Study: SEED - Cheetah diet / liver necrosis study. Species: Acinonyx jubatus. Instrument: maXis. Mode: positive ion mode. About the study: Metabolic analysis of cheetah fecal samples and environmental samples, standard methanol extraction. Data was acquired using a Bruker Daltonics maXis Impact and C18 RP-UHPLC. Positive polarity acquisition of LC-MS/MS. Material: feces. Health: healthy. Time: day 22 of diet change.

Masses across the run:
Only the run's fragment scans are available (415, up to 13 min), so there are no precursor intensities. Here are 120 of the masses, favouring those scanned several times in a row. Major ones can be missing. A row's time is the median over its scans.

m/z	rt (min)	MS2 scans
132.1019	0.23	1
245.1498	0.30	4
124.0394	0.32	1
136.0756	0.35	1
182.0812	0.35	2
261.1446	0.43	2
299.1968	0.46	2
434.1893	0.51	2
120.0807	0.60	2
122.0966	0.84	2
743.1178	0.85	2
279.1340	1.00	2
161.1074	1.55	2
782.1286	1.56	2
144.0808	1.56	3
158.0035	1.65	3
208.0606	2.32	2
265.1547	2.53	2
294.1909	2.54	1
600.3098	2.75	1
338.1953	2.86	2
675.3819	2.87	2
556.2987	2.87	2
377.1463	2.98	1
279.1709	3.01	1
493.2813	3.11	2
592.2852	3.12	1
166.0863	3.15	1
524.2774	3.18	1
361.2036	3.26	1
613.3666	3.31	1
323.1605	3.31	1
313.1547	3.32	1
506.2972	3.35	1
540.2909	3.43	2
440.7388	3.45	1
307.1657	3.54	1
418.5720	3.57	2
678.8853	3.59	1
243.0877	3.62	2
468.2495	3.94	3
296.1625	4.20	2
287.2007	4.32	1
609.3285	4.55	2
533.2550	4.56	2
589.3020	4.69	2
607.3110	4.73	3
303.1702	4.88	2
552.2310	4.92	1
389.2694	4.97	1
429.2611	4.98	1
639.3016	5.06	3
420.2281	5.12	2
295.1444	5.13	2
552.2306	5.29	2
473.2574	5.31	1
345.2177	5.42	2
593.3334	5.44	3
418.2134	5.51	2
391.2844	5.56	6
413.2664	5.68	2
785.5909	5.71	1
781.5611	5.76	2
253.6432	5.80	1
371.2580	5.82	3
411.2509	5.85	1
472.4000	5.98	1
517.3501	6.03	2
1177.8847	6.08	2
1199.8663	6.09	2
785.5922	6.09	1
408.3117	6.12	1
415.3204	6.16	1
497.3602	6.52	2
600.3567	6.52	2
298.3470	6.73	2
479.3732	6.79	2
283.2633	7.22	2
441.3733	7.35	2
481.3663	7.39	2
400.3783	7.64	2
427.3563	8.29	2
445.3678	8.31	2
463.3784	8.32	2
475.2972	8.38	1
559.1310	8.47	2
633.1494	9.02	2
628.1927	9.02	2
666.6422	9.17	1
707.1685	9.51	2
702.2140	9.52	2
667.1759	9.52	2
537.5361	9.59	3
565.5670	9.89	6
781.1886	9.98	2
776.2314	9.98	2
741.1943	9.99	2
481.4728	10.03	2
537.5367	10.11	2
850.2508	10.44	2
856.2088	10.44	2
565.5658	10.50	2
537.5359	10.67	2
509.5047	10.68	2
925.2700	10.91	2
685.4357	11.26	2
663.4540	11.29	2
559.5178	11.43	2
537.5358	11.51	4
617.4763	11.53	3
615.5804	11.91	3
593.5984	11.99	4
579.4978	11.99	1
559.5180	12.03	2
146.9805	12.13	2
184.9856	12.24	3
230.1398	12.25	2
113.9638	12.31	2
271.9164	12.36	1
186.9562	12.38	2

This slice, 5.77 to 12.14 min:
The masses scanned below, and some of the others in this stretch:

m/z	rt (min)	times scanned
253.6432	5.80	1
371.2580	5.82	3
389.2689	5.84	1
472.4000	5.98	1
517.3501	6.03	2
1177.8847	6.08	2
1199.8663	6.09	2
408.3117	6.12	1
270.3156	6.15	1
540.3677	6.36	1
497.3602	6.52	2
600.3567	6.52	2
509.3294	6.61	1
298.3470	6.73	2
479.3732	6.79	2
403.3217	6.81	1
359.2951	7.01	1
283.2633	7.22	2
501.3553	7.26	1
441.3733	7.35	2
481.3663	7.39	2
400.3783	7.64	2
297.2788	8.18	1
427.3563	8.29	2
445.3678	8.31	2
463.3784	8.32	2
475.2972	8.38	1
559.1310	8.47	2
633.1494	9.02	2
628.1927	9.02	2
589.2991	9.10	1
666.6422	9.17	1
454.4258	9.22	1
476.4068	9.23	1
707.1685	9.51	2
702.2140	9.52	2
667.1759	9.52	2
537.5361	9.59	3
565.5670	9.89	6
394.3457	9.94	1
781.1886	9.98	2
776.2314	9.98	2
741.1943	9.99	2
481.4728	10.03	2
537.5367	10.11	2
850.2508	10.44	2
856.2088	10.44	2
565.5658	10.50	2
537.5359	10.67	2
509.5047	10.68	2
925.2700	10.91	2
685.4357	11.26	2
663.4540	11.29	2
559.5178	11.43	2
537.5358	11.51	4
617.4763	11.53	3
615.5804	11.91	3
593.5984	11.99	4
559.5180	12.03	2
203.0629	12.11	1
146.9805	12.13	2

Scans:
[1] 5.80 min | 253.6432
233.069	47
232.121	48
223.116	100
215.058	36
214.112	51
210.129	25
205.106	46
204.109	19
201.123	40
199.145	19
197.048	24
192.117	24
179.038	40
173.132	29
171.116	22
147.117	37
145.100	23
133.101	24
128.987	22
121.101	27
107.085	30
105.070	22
Formula: undetermined. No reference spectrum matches.

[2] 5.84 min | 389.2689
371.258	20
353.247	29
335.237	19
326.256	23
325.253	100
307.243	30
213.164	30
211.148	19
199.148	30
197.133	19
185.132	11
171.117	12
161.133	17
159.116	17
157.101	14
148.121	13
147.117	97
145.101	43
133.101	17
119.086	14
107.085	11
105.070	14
Tentatively 3,12-Diketocholanic acid, CC(CCC(=O)O)C1CCC2C3CCC4CC(=O)CCC4(C)C3CC(=O)C12C (C24H36O4, [M+H]+). (p = 0.69). Likely class: Steroids and steroid derivatives.
Peaks: 371.258: C24H35O3+; 353.247: C24H33O2+; 335.237: C24H31O+; 325.253: C23H33O+; 307.243: C23H31+; 213.164: C16H21+; 211.148: C16H19+; 199.148: C15H19+; 197.133: C15H17+; 185.132: C14H17+; 171.117: C13H15+; 161.133: C12H17+; 159.116: C12H15+; 157.101: C12H13+; 147.117: C11H15+; 145.101: C11H13+; 133.101: C10H13+; 119.086: C9H11+; 107.085: C8H11+; 105.070: C8H9+
Candidates for C24H36O4 [M+H]+, with the chance of each: 3,12-Diketocholanic acid, CC(CCC(=O)O)C1CCC2C3CCC4CC(=O)CCC4(C)C3CC(=O)C12C: 0.69; 7,12-Dioxo-5beta-cholan-24-oic acid, CC(CCC(=O)O)C1CCC2C3C(=O)CC4CCCCC4(C)C3CC(=O)C12C: 0.03; something else: 0.28

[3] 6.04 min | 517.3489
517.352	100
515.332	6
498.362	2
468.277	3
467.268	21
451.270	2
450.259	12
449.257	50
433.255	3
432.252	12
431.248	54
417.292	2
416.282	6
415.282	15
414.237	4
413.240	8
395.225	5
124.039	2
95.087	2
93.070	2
Ion formula probably C29H50NaO6+. Much of the strong signal is not assigned to this ion.

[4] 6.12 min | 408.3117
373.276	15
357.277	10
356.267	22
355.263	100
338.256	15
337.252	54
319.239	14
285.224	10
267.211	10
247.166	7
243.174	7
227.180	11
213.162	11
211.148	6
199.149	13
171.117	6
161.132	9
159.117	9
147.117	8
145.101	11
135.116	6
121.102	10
[M+NH4]+ of C24H38O4; a weak lead is 7alpha-hydroxy-3-oxo-5beta-cholan-24-oate, CC(CCC(=O)O)C1CCC2C3C(O)CC4CC(=O)CCC4(C)C3CCC12C or something close to it. (p = 0.64). Likely class: Steroids and steroid derivatives. A better scan would help confirm this.
Peaks: 355.263: C24H35O2+; 337.252: C24H33O+; 211.148: C16H19+; 199.149: C15H19+; 171.117: C13H15+; 161.132: C12H17+; 159.117: C12H15+; 147.117: C11H15+; 145.101: C11H13+; 135.116: C10H15+; 121.102: C9H13+

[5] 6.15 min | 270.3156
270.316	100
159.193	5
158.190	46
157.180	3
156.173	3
[M]+ of C18H40N, probably Dimethyldioctylammonium, CCCCCCCC[N+](C)(C)CCCCCCCC. (p = 0.83). Likely class: Organonitrogen compounds.
Peaks: 270.316: C18H40N+ precursor; 158.190: C10H24N+
Candidates for C18H40N [M]+, with the chance of each: Dimethyldioctylammonium, CCCCCCCC[N+](C)(C)CCCCCCCC: 0.83; something else: 0.17

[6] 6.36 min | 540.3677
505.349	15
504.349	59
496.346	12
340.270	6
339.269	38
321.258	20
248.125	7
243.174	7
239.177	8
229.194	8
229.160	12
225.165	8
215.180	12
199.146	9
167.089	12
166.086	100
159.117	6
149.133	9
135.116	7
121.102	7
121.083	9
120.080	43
[M+H]+ of C33H49NO5, probably Phe-DCA, CC(CCC(=O)NC(Cc1ccccc1)C(=O)O)C1CCC2C3CCC4CC(O)CCC4(C)C3CC(O)C12C. (p = 0.71). Likely class: Steroids and steroid derivatives.
Peaks: 504.349: C33H46NO3+; 339.269: C24H35O+; 321.258: C24H33+; 243.174: C17H23O+; 215.180: C16H23+; 166.086: C9H12NO2+ from *NC(Cc1ccccc1)C(=O)O; 159.117: C12H15+; 149.133: C11H17+; 120.080: C8H10N+ phenylalanine immonium
Candidates for C33H49NO5 [M+H]+, with the chance of each: Phe-DCA, CC(CCC(=O)NC(Cc1ccccc1)C(=O)O)C1CCC2C3CCC4CC(O)CCC4(C)C3CC(O)C12C: 0.71; Phenylalanine conjugated chenodeoxycholic acid, CC(CCC(=O)NC(Cc1ccccc1)C(=O)O)C1CCC2C3C(O)CC4CC(O)CCC4(C)C3CCC12C: 0.04; something else: 0.25

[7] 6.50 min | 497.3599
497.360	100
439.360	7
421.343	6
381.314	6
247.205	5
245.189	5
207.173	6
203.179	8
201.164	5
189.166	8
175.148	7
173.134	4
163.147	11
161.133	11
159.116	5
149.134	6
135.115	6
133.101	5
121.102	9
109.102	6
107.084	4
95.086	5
Ion formula probably C30H50NaO4+. (p = 0.62).
Peaks: 497.360: C30H50NaO4+ precursor; 421.343: C28H46NaO+; 247.205: C17H27O+; 245.189: C15H26NaO+; 203.179: C15H23+; 201.164: C15H21+; 175.148: C13H19+; 161.133: C12H17+; 133.101: C10H13+; 121.102: C9H13+; 109.102: C8H13+; 95.086: C7H11+

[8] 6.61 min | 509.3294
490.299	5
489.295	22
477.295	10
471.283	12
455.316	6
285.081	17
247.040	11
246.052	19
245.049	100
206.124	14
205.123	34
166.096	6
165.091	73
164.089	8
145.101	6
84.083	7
C29H49O5S+; most likely C29H48O5S as [M+H]+. No structure assigned.

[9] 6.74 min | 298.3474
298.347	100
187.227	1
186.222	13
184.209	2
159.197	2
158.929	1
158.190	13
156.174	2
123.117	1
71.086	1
Ion formula C20H44N+; adduct and structure open. (p = 0.98). Likely class: Organonitrogen compounds. A better scan would help confirm this.
Peaks: 298.347: C20H44N+ precursor; 186.222: C12H28N+; 158.190: C10H24N+; 71.086: C5H11+

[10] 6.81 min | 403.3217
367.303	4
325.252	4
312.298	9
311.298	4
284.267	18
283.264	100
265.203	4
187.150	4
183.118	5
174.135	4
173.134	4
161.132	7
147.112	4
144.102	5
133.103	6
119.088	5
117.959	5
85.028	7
Fragments with one fitting formula: 161.132 C12H17+, 85.028 C4H5O2+. Tentative formulas, best first: C26H43O3+, score 0.39. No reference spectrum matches.

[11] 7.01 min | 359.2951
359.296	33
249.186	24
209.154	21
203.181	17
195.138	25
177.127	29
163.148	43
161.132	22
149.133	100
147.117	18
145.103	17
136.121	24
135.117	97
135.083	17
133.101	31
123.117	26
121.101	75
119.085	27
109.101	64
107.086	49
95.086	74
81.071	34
Tentatively Lithocholic acid, CC(CCC(=O)O)C1CCC2C3CCC4CC(O)CCC4(C)C3CCC12C (C24H40O3, [M+H-H2O]+). (p = 0.60). Likely class: Steroids and steroid derivatives.
Peaks: 359.296: C24H39O2+ precursor; 209.154: C13H21O2+; 195.138: C12H19O2+; 163.148: C12H19+; 161.132: C12H17+; 149.133: C11H17+; 147.117: C11H15+; 135.117: C10H15+; 133.101: C10H13+; 123.117: C9H15+; 121.101: C9H13+; 119.085: C9H11+; 109.101: C8H13+; 107.086: C8H11+; 95.086: C7H11+
Candidates for C24H40O3 [M+H-H2O]+, with the chance of each: Lithocholic acid, CC(CCC(=O)O)C1CCC2C3CCC4CC(O)CCC4(C)C3CCC12C: 0.60; CC(CCC(=O)O)C1CCC2C3CCC4CCCC(O)C4(C)C3CCC12C: 0.04; 7alpha-Hydroxy-5beta-cholan-24-oic Acid, CC(CCC(=O)O)C1CCC2C3C(O)CC4CCCCC4(C)C3CCC12C: 0.03; something else: 0.33

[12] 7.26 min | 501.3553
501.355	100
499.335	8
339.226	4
Ion formula probably C29H50NaO5+. A better scan would help confirm this.

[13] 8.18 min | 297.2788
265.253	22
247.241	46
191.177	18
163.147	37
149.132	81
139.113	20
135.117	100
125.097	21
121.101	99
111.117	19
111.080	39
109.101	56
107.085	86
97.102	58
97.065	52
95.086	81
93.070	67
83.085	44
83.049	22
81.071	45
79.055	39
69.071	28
C19H37O2+; most likely C19H36O2 as [M+H]+. No structure assigned. (p = 0.83). Likely class: Fatty Acyls.
Peaks: 265.253: C18H33O+; 149.132: C11H17+; 135.117: C10H15+; 125.097: C8H13O+; 121.101: C9H13+; 111.117: C8H15+; 111.080: C7H11O+; 109.101: C8H13+; 107.085: C8H11+; 97.102: C7H13+; 97.065: C6H9O+; 95.086: C7H11+; 93.070: C7H9+; 83.085: C6H11+; 83.049: C5H7O+; 79.055: C6H7+; 69.071: C5H9+

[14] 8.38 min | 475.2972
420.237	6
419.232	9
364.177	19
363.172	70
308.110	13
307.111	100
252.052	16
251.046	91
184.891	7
Ion formula C28H44O4P+; adduct and structure open. A better scan would help confirm this.

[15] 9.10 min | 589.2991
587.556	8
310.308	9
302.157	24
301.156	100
C33H41N4O6+; most likely C33H40N4O6 as [M+H]+. No structure assigned. (p = 0.76).
Peaks: 301.156: C17H21N2O3+
Candidates for C33H40N4O6 [M+H]+, with the chance of each: CCC1=C(C)C(=Cc2[nH]c(Cc3[nH]c(C=C4NC(=O)C(CC)=C4C)c(C)c3CCC(=O)O)c(CCC(=O)O)c2C)NC1=O: 0.25; CCC1=C(C)C(=Cc2[nH]c(Cc3[nH]c(C=C4NC(=O)C(C)=C4CC)c(C)c3CCC(=O)O)c(CCC(=O)O)c2C)NC1=O: 0.20; CCC1=C(C)C(=O)N=C1Cc1[nH]c(Cc2[nH]c(CC3=NC(=O)C(C)=C3CC)c(C)c2CCC(=O)O)c(CCC(=O)O)c1C: 0.06; CCC1=C(C)C(=O)NC1=Cc1[nH]c(Cc2[nH]c(CC3=NC(=O)C(C)=C3CC)c(CCC(=O)O)c2C)c(C)c1CCC(=O)O: 0.04; something else: 0.45

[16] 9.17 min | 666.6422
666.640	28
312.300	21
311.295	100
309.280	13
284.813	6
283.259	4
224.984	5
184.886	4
Ion formula probably C42H84NO4+. (p = 0.64).
Peaks: 666.640: C42H84NO4+ precursor; 311.295: C20H39O2+; 309.280: C20H37O2+

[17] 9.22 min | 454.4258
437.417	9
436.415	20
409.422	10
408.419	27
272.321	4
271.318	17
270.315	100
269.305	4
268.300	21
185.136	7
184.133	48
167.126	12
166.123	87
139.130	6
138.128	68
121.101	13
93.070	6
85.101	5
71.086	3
[M+H]+ of C28H55NO3; a weak lead is 10-(octadecylamino)-10-oxodecanoic acid, CCCCCCCCCCCCCCCCCCNC(=O)CCCCCCCCC(=O)O or something close to it. (p = 0.69). Likely class: Fatty Acyls.
Peaks: 436.415: C28H54NO2+; 408.419: C27H54NO+; 270.315: C18H40N+; 268.300: C18H38N+; 184.133: C10H18NO2+; 166.123: C10H16NO+; 138.128: C9H16N+; 121.101: C9H13+; 93.070: C7H9+; 85.101: C6H13+

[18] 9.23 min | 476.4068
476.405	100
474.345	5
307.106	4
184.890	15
Elutes with scan 17, and together they fit one molecule, C28H55NO3, as [M+H]+ there and [M+Na]+ here. So this ion is probably C28H55NNaO3+.

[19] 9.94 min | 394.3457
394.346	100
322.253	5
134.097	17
Tentatively DODPA, CC(C)(C)CC(C)(C)c1ccc(Nc2ccc(C(C)(C)CC(C)(C)C)cc2)cc1 (C28H43N, [M+H]+). (p = 0.57). Likely class: Benzene and substituted derivatives.
Peaks: 394.346: C28H44N+ precursor; 322.253: C23H32N+; 134.097: C9H12N+
Candidates for C28H43N [M+H]+, with the chance of each: DODPA, CC(C)(C)CC(C)(C)c1ccc(Nc2ccc(C(C)(C)CC(C)(C)C)cc2)cc1: 0.57; CCCCCC(C)(C)c1ccc(Nc2ccc(C(C)(C)CCCCC)cc2)cc1: 0.04; something else: 0.39

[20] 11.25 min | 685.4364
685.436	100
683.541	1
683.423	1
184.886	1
Ion formula C42H63NaO4P+; adduct and structure open. This ion alone may not settle the call.

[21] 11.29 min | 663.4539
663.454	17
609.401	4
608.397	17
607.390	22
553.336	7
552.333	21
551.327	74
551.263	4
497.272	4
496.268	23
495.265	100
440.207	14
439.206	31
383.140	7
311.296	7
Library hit: Tris(2,4-di-tert-butylphenyl)phosphate; C42H63O4P; [M+H]+; CC(C)(C)c1ccc(OP(=O)(Oc2ccc(C(C)(C)C)cc2C(C)(C)C)Oc2ccc(C(C)(C)C)cc2C(C)(C)C)c(C(C)(C)C)c1.
Peaks: 663.454: C42H64O4P+ precursor; 608.397: C38H57O4P+•; 607.390: C38H56O4P+; 551.327: C34H48O4P+; 495.265: C30H40O4P+; 439.206: C26H32O4P+; 383.140: C22H24O4P+

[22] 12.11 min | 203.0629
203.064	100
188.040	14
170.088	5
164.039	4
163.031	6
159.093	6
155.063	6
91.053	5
Ion formula C11H11N2S+; adduct and structure open. A better scan would help confirm this.

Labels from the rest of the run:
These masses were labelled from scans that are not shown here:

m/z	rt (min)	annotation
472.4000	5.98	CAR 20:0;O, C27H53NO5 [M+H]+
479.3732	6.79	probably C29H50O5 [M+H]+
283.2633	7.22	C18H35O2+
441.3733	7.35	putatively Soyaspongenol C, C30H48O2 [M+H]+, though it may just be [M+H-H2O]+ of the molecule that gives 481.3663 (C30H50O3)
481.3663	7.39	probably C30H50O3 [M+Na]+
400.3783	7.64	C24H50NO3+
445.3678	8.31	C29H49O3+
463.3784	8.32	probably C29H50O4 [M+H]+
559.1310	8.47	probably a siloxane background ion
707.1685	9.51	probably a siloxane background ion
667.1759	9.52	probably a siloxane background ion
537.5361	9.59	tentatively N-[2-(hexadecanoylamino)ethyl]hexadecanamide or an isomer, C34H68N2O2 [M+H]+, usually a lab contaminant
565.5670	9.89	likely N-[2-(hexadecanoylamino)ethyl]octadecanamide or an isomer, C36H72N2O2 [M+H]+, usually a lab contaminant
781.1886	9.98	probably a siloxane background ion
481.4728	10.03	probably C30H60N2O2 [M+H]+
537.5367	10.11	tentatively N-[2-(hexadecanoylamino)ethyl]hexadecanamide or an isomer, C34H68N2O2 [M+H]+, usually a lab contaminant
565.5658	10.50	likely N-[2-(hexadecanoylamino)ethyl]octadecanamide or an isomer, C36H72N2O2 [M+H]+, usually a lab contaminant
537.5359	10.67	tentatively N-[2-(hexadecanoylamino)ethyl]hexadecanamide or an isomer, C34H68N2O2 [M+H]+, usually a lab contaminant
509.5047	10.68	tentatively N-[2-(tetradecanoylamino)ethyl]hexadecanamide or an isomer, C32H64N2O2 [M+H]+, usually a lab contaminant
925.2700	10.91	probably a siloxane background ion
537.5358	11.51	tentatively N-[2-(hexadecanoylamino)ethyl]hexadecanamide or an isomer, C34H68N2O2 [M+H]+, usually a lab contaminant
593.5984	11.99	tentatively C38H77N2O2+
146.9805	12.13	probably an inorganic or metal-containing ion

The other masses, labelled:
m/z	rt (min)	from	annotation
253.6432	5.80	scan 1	not assigned
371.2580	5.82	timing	probably [M+H-H2O]+ of the molecule that gives 389.2689 (tentatively 3,12-Diketocholanic acid)
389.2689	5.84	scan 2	tentatively 3,12-Diketocholanic acid, C24H36O4 [M+H]+
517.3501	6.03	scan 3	tentatively C29H50NaO6+ (the spectrum may be mixed)
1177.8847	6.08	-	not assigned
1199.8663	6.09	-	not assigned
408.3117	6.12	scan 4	tentatively 7alpha-hydroxy-3-oxo-5beta-cholan-24-oate or an isomer, C24H38O4 [M+NH4]+
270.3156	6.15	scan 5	likely Dimethyldioctylammonium, C18H40N [M]+, usually a lab contaminant
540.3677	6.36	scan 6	likely Phe-DCA, C33H49NO5 [M+H]+
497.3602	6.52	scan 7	tentatively C30H50NaO4+
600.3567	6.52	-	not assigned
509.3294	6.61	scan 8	probably C29H48O5S [M+H]+
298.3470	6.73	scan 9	probably C20H44N+
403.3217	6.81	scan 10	not assigned
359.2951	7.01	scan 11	tentatively Lithocholic acid, C24H40O3 [M+H-H2O]+
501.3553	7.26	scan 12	tentatively C29H50NaO5+
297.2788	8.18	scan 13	probably C19H36O2 [M+H]+
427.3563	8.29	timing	probably [M+H-2H2O]+ of the molecule that gives 463.3784 (C29H50O4)
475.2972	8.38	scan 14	probably C28H44O4P+
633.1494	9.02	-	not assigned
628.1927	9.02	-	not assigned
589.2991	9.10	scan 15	probably C33H40N4O6 [M+H]+
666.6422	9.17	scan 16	tentatively C42H84NO4+
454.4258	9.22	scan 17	tentatively 10-(octadecylamino)-10-oxodecanoic acid or an isomer, C28H55NO3 [M+H]+, usually a lab contaminant
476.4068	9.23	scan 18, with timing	probably [M+Na]+ of the molecule that gives 454.4258 (tentatively 10-(octadecylamino)-10-oxodecanoic acid or an isomer), usually a lab contaminant
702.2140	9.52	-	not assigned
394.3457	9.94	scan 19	tentatively DODPA, C28H43N [M+H]+, usually a lab contaminant
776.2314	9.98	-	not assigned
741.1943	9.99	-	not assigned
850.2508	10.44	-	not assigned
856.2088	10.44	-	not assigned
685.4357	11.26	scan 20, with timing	probably [M+Na]+ of the molecule that gives 663.4540 (putatively Tris(2,4-di-tert-butylphenyl)phosphate), usually a lab contaminant
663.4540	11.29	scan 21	putatively Tris(2,4-di-tert-butylphenyl)phosphate, C42H63O4P [M+H]+, usually a lab contaminant
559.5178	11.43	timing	probably [M+Na]+ of the molecule that gives 537.5358 (tentatively N-[2-(hexadecanoylamino)ethyl]hexadecanamide or an isomer), usually a lab contaminant
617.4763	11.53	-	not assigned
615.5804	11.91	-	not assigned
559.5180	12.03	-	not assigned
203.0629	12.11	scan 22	probably C11H11N2S+

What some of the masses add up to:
- At 5.84 min, 2 masses probably come from one molecule, tentatively 3,12-Diketocholanic acid (C24H36O4): 389.2689 [M+H]+ and 371.2580 [M+H-H2O]+.
- At 8.32 min, 2 masses probably come from one molecule, C29H50O4: 463.3784 [M+H]+ and 427.3563 [M+H-2H2O]+.
- At 9.22 min, 2 masses probably come from one molecule, tentatively 10-(octadecylamino)-10-oxodecanoic acid or an isomer (C28H55NO3), usually a lab contaminant: 454.4258 [M+H]+ and 476.4068 [M+Na]+.
- At 11.29 min, 2 masses probably come from one molecule, putatively Tris(2,4-di-tert-butylphenyl)phosphate (C42H63O4P), usually a lab contaminant: 663.4540 [M+H]+ and 685.4357 [M+Na]+.
- At 11.51 min, 2 masses probably come from one molecule, tentatively N-[2-(hexadecanoylamino)ethyl]hexadecanamide or an isomer (C34H68N2O2), usually a lab contaminant: 537.5358 [M+H]+ and 559.5178 [M+Na]+.